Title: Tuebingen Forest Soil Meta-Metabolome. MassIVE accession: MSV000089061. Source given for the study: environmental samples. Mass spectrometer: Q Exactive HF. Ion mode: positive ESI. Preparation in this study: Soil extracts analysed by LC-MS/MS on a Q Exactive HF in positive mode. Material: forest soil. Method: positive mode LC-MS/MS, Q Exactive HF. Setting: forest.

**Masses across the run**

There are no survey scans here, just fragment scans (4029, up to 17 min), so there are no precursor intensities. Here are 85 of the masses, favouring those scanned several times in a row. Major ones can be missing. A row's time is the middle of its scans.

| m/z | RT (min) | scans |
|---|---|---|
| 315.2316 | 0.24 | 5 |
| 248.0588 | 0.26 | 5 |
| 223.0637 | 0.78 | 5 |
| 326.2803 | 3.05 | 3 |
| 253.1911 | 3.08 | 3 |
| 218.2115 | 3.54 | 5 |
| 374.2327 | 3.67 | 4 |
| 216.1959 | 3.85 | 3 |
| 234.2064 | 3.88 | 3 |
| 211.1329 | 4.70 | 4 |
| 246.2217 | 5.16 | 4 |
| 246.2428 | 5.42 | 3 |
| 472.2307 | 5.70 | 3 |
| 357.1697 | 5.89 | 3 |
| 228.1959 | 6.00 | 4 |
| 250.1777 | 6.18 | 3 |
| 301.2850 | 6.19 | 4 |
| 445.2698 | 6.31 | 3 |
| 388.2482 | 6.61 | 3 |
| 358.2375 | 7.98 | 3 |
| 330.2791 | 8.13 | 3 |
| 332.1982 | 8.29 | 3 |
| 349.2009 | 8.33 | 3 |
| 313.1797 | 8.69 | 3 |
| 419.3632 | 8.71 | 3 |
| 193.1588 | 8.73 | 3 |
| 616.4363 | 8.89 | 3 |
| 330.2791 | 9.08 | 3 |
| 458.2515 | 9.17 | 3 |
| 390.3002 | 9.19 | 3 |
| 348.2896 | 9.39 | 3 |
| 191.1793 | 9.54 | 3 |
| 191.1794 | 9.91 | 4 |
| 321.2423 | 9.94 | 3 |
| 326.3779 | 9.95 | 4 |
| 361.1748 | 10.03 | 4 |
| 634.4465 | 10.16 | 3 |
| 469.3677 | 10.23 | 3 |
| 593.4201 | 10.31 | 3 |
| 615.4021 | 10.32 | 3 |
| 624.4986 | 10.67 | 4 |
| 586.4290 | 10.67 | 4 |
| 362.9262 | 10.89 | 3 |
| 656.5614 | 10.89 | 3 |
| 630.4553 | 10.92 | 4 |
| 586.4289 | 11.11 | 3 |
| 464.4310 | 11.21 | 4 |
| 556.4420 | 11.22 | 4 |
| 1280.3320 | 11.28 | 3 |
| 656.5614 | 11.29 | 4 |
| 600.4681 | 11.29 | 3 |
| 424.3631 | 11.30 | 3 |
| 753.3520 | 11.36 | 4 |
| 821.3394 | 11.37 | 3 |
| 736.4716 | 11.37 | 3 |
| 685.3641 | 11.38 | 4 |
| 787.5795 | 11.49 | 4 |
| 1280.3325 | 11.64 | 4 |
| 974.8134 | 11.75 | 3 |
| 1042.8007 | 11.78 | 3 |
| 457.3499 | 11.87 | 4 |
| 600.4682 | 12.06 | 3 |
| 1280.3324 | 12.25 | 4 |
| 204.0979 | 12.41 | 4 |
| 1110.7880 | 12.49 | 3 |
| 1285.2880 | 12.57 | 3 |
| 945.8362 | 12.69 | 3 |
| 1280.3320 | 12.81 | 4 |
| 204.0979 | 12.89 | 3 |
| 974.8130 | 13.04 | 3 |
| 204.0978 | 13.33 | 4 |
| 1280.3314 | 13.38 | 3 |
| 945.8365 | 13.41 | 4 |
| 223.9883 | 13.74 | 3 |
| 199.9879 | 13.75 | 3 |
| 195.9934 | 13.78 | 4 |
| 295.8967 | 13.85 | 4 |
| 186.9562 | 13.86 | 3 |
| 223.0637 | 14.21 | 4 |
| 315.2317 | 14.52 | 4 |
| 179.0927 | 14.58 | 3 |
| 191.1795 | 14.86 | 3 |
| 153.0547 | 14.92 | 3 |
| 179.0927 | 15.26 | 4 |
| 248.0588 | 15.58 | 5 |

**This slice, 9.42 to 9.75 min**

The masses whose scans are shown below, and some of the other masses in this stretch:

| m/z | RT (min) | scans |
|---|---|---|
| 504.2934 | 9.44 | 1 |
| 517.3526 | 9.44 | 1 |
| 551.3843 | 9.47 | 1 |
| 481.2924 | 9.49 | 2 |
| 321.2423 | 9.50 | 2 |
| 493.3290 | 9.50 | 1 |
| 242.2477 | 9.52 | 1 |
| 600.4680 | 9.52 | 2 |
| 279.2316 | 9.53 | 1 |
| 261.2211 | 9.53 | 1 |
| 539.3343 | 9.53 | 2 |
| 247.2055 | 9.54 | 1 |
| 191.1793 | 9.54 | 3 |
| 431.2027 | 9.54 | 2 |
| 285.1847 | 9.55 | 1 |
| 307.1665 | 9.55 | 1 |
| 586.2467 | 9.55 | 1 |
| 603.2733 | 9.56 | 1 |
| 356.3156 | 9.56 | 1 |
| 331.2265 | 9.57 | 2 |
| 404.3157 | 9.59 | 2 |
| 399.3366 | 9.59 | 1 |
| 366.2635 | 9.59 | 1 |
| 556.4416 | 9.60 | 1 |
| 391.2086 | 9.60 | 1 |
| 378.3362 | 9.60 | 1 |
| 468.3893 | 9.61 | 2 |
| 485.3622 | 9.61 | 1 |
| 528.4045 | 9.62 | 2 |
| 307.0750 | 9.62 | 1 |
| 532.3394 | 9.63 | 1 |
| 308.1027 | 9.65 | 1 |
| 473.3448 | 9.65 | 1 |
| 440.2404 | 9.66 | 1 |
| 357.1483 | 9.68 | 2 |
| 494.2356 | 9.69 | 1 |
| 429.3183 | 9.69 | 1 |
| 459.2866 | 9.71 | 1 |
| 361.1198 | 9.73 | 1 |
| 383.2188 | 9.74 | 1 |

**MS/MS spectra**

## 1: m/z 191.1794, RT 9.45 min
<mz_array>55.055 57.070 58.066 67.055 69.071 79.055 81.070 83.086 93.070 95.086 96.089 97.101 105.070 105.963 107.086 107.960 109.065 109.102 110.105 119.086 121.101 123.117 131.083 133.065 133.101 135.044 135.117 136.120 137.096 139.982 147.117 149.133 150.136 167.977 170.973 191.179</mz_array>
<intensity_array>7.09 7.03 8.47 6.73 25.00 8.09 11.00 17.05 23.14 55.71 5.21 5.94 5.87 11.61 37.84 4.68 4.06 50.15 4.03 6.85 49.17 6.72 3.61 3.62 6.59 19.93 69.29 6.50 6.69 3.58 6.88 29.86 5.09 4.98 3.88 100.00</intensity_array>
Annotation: The ion is C14H23+. May be an in-source fragment.
Peak assignments: m/z 55.055 C4H7+ | m/z 57.070 C4H9+ | m/z 67.055 C5H7+ | m/z 69.071 C5H9+ | m/z 79.055 C6H7+ | m/z 81.070 C6H9+ | m/z 83.086 C6H11+ | m/z 93.070 C7H9+ loss of C7H14 | m/z 95.086 C7H11+ loss of C7H12 | m/z 97.101 C7H13+ loss of C7H10 | m/z 105.070 C8H9+ loss of C6H14 | m/z 107.086 C8H11+ loss of C6H12 | m/z 109.102 C8H13+ loss of C6H10 | m/z 119.086 C9H11+ loss of C5H12 | m/z 123.117 C9H15+ loss of C5H8 | m/z 135.117 C10H15+ loss of C4H8 | m/z 147.117 C11H15+ loss of C3H8 | m/z 149.133 C11H17+ loss of C3H6 | m/z 191.179 precursor

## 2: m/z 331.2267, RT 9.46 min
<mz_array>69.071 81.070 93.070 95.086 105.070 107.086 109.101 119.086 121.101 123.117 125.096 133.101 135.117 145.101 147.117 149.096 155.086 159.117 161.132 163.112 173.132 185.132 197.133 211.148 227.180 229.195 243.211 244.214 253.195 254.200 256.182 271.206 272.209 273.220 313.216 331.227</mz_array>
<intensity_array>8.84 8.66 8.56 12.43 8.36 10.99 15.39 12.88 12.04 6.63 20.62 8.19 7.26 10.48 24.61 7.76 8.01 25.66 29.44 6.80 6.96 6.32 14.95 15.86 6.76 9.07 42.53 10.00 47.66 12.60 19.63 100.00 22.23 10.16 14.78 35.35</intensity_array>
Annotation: The ion is C21H31O3+.
Peak assignments: m/z 69.071 C5H9+ | m/z 81.070 C6H9+ | m/z 93.070 C7H9+ | m/z 95.086 C7H11+ | m/z 105.070 C8H9+ | m/z 107.086 C8H11+ | m/z 109.101 C8H13+ | m/z 119.086 C9H11+ | m/z 123.117 C9H15+ | m/z 125.096 C8H13O+ | m/z 135.117 C10H15+ | m/z 145.101 C11H13+ | m/z 147.117 C11H15+ | m/z 149.096 C10H13O+ | m/z 155.086 C12H11+ | m/z 159.117 C12H15+ | m/z 161.132 C12H17+ | m/z 163.112 C11H15O+ | m/z 173.132 C13H17+ | m/z 185.132 C14H17+ | m/z 197.133 C15H17+ | m/z 211.148 C16H19+ | m/z 227.180 C17H23+ | m/z 229.195 C17H25+ | m/z 243.211 C18H27+ loss of C3H4O3 | m/z 253.195 C19H25+ loss of C2H6O3 | m/z 256.182 C18H24O+• | m/z 271.206 C19H27O+ loss of C2H4O2 | m/z 331.227 precursor

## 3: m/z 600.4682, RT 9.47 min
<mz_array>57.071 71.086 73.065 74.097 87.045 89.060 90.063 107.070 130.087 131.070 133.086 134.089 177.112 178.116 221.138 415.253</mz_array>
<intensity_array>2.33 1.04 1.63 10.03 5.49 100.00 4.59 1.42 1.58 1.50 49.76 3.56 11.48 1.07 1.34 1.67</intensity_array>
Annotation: Polidocanol, CCCCCCCCCCCCOCCOCCOCCOCCOCCOCCOCCOCCOCCO or a close isomer (C30H62O10, [M+NH4]+). Class: Organooxygen compounds.
Chance of each structure for C30H62O10 [M+NH4]+: Polidocanol, CCCCCCCCCCCCOCCOCCOCCOCCOCCOCCOCCOCCOCCO (0.44) | something else (0.56)
Peak assignments: m/z 87.045 C4H7O2+ | m/z 89.060 C4H9O2+ | m/z 177.112 C8H17O4+

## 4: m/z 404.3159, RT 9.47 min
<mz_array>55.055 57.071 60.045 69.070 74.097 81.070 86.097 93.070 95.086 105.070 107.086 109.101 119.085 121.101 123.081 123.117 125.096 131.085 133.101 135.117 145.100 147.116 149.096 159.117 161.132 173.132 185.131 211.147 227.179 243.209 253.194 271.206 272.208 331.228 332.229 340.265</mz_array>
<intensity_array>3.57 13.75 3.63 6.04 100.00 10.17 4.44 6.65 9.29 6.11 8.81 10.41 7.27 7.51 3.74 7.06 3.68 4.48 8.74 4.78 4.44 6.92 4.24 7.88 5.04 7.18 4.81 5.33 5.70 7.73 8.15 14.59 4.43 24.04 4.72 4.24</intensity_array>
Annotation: The ion is C25H42NO3+.
Peak assignments: m/z 57.071 C4H9+ | m/z 69.070 C5H9+ | m/z 74.097 C4H12N+ | m/z 81.070 C6H9+ | m/z 86.097 C5H12N+ | m/z 93.070 C7H9+ | m/z 95.086 C7H11+ | m/z 105.070 C8H9+ | m/z 107.086 C8H11+ | m/z 109.101 C8H13+ | m/z 119.085 C9H11+ | m/z 123.117 C9H15+ | m/z 131.085 C10H11+ | m/z 135.117 C10H15+ | m/z 147.116 C11H15+ | m/z 149.096 C10H13O+ | m/z 159.117 C12H15+ | m/z 161.132 C12H17+ | m/z 173.132 C13H17+ | m/z 227.179 C17H23+ | m/z 271.206 C19H27O+ | m/z 331.228 C21H31O3+ loss of C4H11N | m/z 340.265 C23H34NO+

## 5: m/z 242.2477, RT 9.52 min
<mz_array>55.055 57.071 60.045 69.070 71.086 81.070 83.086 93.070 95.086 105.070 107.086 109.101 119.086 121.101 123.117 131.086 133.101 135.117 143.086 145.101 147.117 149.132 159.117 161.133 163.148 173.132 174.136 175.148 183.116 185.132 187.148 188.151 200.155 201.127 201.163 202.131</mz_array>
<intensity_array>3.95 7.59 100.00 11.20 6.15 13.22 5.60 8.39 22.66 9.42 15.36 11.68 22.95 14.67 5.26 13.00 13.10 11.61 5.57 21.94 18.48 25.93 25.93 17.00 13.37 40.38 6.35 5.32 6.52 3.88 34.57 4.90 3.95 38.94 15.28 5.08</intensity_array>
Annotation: Best ion formula, uncertain: C15H32NO+. Much of the strong signal is not assigned to this ion.

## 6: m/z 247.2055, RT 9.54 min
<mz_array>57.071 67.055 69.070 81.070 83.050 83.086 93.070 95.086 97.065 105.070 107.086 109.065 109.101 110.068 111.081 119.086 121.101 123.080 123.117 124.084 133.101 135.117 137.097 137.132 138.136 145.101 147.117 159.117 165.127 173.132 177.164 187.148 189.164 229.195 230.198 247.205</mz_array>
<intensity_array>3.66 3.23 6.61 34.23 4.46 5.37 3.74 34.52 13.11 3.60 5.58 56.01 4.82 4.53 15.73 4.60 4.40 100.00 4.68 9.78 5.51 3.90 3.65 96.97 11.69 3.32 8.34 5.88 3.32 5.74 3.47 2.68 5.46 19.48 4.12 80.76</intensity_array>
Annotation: The ion is C17H27O+.
Peak assignments: m/z 69.070 C5H9+ | m/z 81.070 C6H9+ | m/z 83.050 C5H7O+ | m/z 83.086 C6H11+ | m/z 95.086 C7H11+ | m/z 97.065 C6H9O+ | m/z 107.086 C8H11+ | m/z 109.065 C7H9O+ | m/z 109.101 C8H13+ | m/z 111.081 C7H11O+ | m/z 119.086 C9H11+ | m/z 123.080 C8H11O+ | m/z 123.117 C9H15+ | m/z 137.132 C10H17+ | m/z 147.117 C11H15+ | m/z 159.117 C12H15+ loss of C5H12O | m/z 173.132 C13H17+ loss of C4H10O | m/z 189.164 C14H21+ loss of C3H6O | m/z 229.195 C17H25+ loss of H2O | m/z 247.205 precursor

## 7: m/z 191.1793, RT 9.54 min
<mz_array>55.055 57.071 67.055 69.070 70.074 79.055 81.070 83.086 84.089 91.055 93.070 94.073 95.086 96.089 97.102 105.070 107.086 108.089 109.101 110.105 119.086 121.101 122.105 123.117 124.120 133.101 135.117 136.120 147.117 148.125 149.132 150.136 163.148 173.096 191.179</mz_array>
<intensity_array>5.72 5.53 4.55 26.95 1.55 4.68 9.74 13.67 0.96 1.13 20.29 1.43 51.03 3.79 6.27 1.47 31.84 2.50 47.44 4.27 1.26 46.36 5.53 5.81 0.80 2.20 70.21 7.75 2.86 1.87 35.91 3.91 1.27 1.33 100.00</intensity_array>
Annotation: The ion is C14H23+.
Peak assignments: m/z 55.055 C4H7+ | m/z 57.071 C4H9+ | m/z 67.055 C5H7+ | m/z 69.070 C5H9+ | m/z 79.055 C6H7+ | m/z 81.070 C6H9+ | m/z 83.086 C6H11+ | m/z 93.070 C7H9+ loss of C7H14 | m/z 95.086 C7H11+ loss of C7H12 | m/z 97.102 C7H13+ loss of C7H10 | m/z 107.086 C8H11+ loss of C6H12 | m/z 109.101 C8H13+ loss of C6H10 | m/z 123.117 C9H15+ loss of C5H8 | m/z 135.117 C10H15+ loss of C4H8 | m/z 147.117 C11H15+ loss of C3H8 | m/z 149.132 C11H17+ loss of C3H6 | m/z 191.179 precursor

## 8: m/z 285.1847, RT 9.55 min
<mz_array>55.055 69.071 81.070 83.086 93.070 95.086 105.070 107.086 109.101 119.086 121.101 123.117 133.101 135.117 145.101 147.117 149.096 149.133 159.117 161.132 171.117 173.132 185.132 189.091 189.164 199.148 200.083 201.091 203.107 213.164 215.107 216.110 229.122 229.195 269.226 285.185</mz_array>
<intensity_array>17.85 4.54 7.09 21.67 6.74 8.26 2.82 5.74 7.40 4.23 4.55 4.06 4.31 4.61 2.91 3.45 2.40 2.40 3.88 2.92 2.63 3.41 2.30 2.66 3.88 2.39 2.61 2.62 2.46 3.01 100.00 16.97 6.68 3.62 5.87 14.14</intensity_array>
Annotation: The ion is C19H25O2+.
Peak assignments: m/z 55.055 C4H7+ | m/z 69.071 C5H9+ | m/z 81.070 C6H9+ | m/z 83.086 C6H11+ | m/z 93.070 C7H9+ | m/z 95.086 C7H11+ | m/z 107.086 C8H11+ | m/z 109.101 C8H13+ | m/z 119.086 C9H11+ | m/z 123.117 C9H15+ | m/z 135.117 C10H15+ | m/z 215.107 C14H15O2+ loss of C5H10 | m/z 229.122 C15H17O2+ loss of C4H8 | m/z 285.185 precursor

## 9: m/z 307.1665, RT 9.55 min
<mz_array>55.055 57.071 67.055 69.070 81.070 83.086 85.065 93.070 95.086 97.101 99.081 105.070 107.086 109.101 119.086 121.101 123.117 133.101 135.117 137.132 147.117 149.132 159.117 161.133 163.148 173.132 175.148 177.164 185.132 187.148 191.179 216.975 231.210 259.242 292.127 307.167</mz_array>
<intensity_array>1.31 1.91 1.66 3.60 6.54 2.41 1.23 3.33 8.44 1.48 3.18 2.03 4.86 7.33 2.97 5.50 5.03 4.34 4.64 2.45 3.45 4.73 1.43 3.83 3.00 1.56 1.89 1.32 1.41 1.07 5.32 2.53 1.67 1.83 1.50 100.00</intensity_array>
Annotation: The ion is C19H24NaO2+. This ion alone may not settle the call.
Peak assignments: m/z 55.055 C4H7+ | m/z 57.071 C4H9+ | m/z 67.055 C5H7+ | m/z 69.070 C5H9+ | m/z 81.070 C6H9+ | m/z 83.086 C6H11+ | m/z 85.065 C5H9O+ | m/z 93.070 C7H9+ | m/z 95.086 C7H11+ | m/z 97.101 C7H13+ | m/z 99.081 C6H11O+ | m/z 105.070 C8H9+ | m/z 107.086 C8H11+ | m/z 109.101 C8H13+ | m/z 119.086 C9H11+ | m/z 123.117 C9H15+ | m/z 135.117 C10H15+ | m/z 137.132 C10H17+ | m/z 147.117 C11H15+ | m/z 149.132 C11H17+ | m/z 159.117 C12H15+ | m/z 161.133 C12H17+ | m/z 163.148 C12H19+ | m/z 173.132 C13H17+ | m/z 175.148 C13H19+ | m/z 177.164 C13H21+ | m/z 185.132 C14H17+ | m/z 187.148 C14H19+ | m/z 307.167 precursor

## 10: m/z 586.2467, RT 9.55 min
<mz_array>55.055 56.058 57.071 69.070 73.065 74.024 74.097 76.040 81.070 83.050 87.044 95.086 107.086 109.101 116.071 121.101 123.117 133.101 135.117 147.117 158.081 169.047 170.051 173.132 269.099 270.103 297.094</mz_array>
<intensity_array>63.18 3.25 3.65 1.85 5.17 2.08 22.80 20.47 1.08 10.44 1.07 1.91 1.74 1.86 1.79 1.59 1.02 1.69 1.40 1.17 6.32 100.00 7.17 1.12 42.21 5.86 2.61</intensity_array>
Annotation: By mass alone: 158.081 C7H12NO3+, 83.050 C5H7O+, 76.040 C2H6NO2+, 74.097 C4H12N+, 73.065 C4H9O+.

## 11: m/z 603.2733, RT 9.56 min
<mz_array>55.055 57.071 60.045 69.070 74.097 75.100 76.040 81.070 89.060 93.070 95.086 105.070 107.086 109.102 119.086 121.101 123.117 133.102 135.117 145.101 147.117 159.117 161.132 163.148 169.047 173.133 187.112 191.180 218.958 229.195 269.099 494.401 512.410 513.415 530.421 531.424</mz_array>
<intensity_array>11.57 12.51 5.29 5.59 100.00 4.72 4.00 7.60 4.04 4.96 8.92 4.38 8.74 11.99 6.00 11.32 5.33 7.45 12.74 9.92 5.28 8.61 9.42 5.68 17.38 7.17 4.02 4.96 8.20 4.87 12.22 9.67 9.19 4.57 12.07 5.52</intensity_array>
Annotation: By mass alone: 173.133 C13H17+, 163.148 C12H19+, 135.117 C10H15+, 123.117 C9H15+, 119.086 C9H11+, 109.102 C8H13+, 107.086 C8H11+, 95.086 C7H11+, 81.070 C6H9+, 74.097 C4H12N+, 69.070 C5H9+, 60.045 C2H6NO+.

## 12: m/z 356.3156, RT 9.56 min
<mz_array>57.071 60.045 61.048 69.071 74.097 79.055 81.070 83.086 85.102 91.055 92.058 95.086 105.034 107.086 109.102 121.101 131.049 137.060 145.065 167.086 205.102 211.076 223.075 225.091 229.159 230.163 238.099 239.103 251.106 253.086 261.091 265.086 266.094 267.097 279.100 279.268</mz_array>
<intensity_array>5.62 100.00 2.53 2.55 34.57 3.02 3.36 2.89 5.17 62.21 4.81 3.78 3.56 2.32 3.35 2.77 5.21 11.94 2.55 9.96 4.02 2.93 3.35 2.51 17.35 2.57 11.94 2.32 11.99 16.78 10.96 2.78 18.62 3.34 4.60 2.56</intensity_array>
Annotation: Best ion formula, uncertain: C21H42NO3+.
Peak assignments: m/z 57.071 C4H9+ | m/z 60.045 C2H6NO+ | m/z 74.097 C4H12N+ | m/z 85.102 C6H13+ | m/z 91.055 C7H7+ | m/z 137.060 C8H9O2+

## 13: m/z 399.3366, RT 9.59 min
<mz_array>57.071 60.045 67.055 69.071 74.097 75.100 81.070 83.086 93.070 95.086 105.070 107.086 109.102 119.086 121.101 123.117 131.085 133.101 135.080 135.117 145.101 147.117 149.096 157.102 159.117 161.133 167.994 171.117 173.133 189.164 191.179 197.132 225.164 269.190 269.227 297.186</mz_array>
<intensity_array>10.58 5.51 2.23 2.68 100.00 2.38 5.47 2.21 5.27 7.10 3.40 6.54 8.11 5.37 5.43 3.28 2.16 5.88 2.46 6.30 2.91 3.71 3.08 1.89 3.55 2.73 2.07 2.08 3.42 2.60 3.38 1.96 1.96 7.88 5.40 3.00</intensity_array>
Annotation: Formula candidates: C26H43N2O+, score 0.64. The first would be C26H42N2O as [M+H]+. If C26H43N2O+: fragments: 269.227 C20H29+, 269.190 C19H25O+, 135.117 C10H15+, 119.086 C9H11+, 109.102 C8H13+, 107.086 C8H11+, 95.086 C7H11+, 93.070 C7H9+, 81.070 C6H9+, 74.097 C4H12N+, 60.045 C2H6NO+, 57.071 C4H9+.

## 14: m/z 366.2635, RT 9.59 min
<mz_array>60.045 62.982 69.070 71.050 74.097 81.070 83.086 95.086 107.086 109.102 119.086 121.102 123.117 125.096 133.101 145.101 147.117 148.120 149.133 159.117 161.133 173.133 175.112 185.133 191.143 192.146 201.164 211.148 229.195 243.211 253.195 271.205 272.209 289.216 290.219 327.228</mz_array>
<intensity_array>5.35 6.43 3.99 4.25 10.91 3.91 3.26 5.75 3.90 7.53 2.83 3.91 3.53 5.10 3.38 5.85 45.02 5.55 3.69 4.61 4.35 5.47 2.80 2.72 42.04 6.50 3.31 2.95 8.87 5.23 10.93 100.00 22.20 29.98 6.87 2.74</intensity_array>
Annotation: Likely formula C21H32O4 ([M+NH4]+, ion C21H36NO4+).
Peak assignments: m/z 71.050 C4H7O+ | m/z 95.086 C7H11+ | m/z 109.102 C8H13+ | m/z 125.096 C8H13O+ | m/z 145.101 C11H13+ | m/z 147.117 C11H15+ | m/z 159.117 C12H15+ | m/z 161.133 C12H17+ | m/z 173.133 C13H17+ | m/z 191.143 C13H19O+ | m/z 229.195 C17H25+ | m/z 243.211 C18H27+ | m/z 253.195 C19H25+ | m/z 271.205 C19H27O+ | m/z 289.216 C19H29O2+ loss of C2H7NO2

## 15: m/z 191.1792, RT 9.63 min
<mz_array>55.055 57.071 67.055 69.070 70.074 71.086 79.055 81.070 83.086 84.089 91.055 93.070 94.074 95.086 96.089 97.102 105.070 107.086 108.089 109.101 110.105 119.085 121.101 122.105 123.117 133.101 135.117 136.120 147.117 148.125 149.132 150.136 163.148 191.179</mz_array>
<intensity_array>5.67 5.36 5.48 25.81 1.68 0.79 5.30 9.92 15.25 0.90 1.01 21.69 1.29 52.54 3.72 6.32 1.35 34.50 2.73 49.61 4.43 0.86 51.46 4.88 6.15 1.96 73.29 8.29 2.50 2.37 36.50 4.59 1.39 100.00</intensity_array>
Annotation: The ion is C14H23+.
Peak assignments: m/z 55.055 C4H7+ | m/z 57.071 C4H9+ | m/z 67.055 C5H7+ | m/z 69.070 C5H9+ | m/z 79.055 C6H7+ | m/z 81.070 C6H9+ | m/z 83.086 C6H11+ | m/z 93.070 C7H9+ loss of C7H14 | m/z 95.086 C7H11+ loss of C7H12 | m/z 97.102 C7H13+ loss of C7H10 | m/z 107.086 C8H11+ loss of C6H12 | m/z 109.101 C8H13+ loss of C6H10 | m/z 123.117 C9H15+ loss of C5H8 | m/z 135.117 C10H15+ loss of C4H8 | m/z 149.132 C11H17+ loss of C3H6 | m/z 191.179 precursor

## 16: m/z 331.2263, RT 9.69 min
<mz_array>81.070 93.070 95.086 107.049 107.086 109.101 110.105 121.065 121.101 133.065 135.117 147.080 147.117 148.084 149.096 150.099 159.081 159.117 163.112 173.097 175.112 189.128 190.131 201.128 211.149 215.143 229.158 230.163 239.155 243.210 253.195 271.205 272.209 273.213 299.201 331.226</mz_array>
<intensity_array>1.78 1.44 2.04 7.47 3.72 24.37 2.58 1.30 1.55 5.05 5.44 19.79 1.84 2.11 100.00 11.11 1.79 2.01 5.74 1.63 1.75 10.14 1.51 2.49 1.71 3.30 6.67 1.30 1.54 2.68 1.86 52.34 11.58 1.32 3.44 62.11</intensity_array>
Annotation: Comes out with scan 14, and the two masses fit one molecule, C21H32O4, as [M+NH4]+ there and [M+H-H2O]+ here. The ion is then C21H31O3+.
Chance of each structure for C21H30O3 [M+H]+: COC(=O)C1(C)CCCC2(C)Oc3ccc(C(C)C)cc3CCC21 (0.23) | Totarol-19-Carboxylic Acid, Methyl Ester, COC(=O)C1(C)CCCC2(C)c3ccc(O)c(C(C)C)c3CCC12 (0.07) | COC(=O)C1(C)CCCC2(C)c3cc(O)c(C(C)C)cc3CCC12 (0.06) | CCCc1cc2c(cc1O)C1(C)CCCC(C)(C(=O)OC)C1CC2 (0.06) | something else (0.58)
Peak assignments: m/z 107.049 C7H7O+ | m/z 109.101 C8H13+ | m/z 133.065 C9H9O+ | m/z 135.117 C10H15+ | m/z 147.080 C10H11O+ | m/z 149.096 C10H13O+ | m/z 163.112 C11H15O+ | m/z 189.128 C13H17O+ | m/z 229.158 C16H21O+ | m/z 271.205 C19H27O+ loss of C2H4O2 | m/z 331.226 precursor

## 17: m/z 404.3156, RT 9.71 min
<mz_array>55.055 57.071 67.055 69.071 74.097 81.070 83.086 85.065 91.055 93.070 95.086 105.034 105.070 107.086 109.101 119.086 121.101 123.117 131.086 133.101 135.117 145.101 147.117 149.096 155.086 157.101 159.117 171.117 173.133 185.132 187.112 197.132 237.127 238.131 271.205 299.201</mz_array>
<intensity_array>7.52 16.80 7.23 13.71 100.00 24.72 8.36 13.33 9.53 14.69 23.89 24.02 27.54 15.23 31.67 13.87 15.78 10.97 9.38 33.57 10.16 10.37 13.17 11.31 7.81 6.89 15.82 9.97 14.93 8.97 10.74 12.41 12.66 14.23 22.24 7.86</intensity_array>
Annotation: The ion is C25H42NO3+.
Peak assignments: m/z 55.055 C4H7+ | m/z 57.071 C4H9+ | m/z 67.055 C5H7+ | m/z 69.071 C5H9+ | m/z 74.097 C4H12N+ | m/z 81.070 C6H9+ | m/z 83.086 C6H11+ | m/z 85.065 C5H9O+ | m/z 91.055 C7H7+ | m/z 93.070 C7H9+ | m/z 95.086 C7H11+ | m/z 105.034 C7H5O+ | m/z 105.070 C8H9+ | m/z 107.086 C8H11+ | m/z 109.101 C8H13+ | m/z 119.086 C9H11+ | m/z 123.117 C9H15+ | m/z 131.086 C10H11+ | m/z 135.117 C10H15+ | m/z 145.101 C11H13+ | m/z 147.117 C11H15+ | m/z 149.096 C10H13O+ | m/z 155.086 C12H11+ | m/z 157.101 C12H13+ | m/z 159.117 C12H15+ | m/z 171.117 C13H15+ | m/z 173.133 C13H17+ | m/z 185.132 C14H17+ | m/z 187.112 C13H15O+ | m/z 197.132 C15H17+ | m/z 271.205 C19H27O+

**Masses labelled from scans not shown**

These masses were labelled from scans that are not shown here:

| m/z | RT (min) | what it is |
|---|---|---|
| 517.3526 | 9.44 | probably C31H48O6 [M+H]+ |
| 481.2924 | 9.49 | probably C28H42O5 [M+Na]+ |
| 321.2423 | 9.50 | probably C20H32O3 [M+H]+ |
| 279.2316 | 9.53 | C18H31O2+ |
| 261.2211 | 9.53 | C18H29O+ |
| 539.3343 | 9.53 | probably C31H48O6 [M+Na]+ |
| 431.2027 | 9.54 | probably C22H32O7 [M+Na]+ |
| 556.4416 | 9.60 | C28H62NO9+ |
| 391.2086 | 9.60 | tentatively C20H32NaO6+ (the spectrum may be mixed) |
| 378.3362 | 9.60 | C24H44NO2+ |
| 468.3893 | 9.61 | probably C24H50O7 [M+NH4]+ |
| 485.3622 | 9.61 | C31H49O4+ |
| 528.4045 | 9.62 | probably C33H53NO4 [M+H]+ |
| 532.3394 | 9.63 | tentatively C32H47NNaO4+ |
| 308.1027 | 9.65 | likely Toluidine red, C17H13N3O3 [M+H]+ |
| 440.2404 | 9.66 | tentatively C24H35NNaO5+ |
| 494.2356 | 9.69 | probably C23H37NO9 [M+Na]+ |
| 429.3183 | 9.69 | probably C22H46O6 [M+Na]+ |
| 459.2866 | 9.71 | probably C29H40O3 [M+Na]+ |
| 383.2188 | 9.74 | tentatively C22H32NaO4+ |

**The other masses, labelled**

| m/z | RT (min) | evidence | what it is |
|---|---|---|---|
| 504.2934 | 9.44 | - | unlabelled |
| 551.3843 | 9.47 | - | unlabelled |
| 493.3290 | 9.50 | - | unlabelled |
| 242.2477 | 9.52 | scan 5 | tentatively C15H32NO+ (the spectrum may be mixed) |
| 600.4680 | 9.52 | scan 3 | Polidocanol or an isomer, C30H62O10 [M+NH4]+, usually a lab contaminant |
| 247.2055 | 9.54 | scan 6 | C17H27O+ |
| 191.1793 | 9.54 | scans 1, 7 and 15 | C14H23+ |
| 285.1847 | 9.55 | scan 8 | C19H25O2+ |
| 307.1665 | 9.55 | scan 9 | probably C19H24NaO2+ |
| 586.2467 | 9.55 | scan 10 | unlabelled |
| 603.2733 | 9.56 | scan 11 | unlabelled |
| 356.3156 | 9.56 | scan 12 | tentatively C21H42NO3+ |
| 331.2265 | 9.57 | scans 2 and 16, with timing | probably [M+H-H2O]+ of the molecule that gives 366.2635 (C21H32O4) |
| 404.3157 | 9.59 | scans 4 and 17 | C25H42NO3+ |
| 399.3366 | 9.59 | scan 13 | unlabelled |
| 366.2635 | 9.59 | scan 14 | probably C21H32O4 [M+NH4]+ |
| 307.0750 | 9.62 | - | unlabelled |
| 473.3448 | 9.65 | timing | probably [M+Na]+ of the molecule that gives 468.3893 (C24H50O7) |
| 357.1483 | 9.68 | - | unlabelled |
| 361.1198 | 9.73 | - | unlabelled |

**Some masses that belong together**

- At 9.59 min, 2 masses probably come from one molecule, C21H32O4: 366.2635 [M+NH4]+ and 331.2265 [M+H-H2O]+.
- At 9.61 min, 2 masses probably come from one molecule, C24H50O7: 468.3893 [M+NH4]+ and 473.3448 [M+Na]+.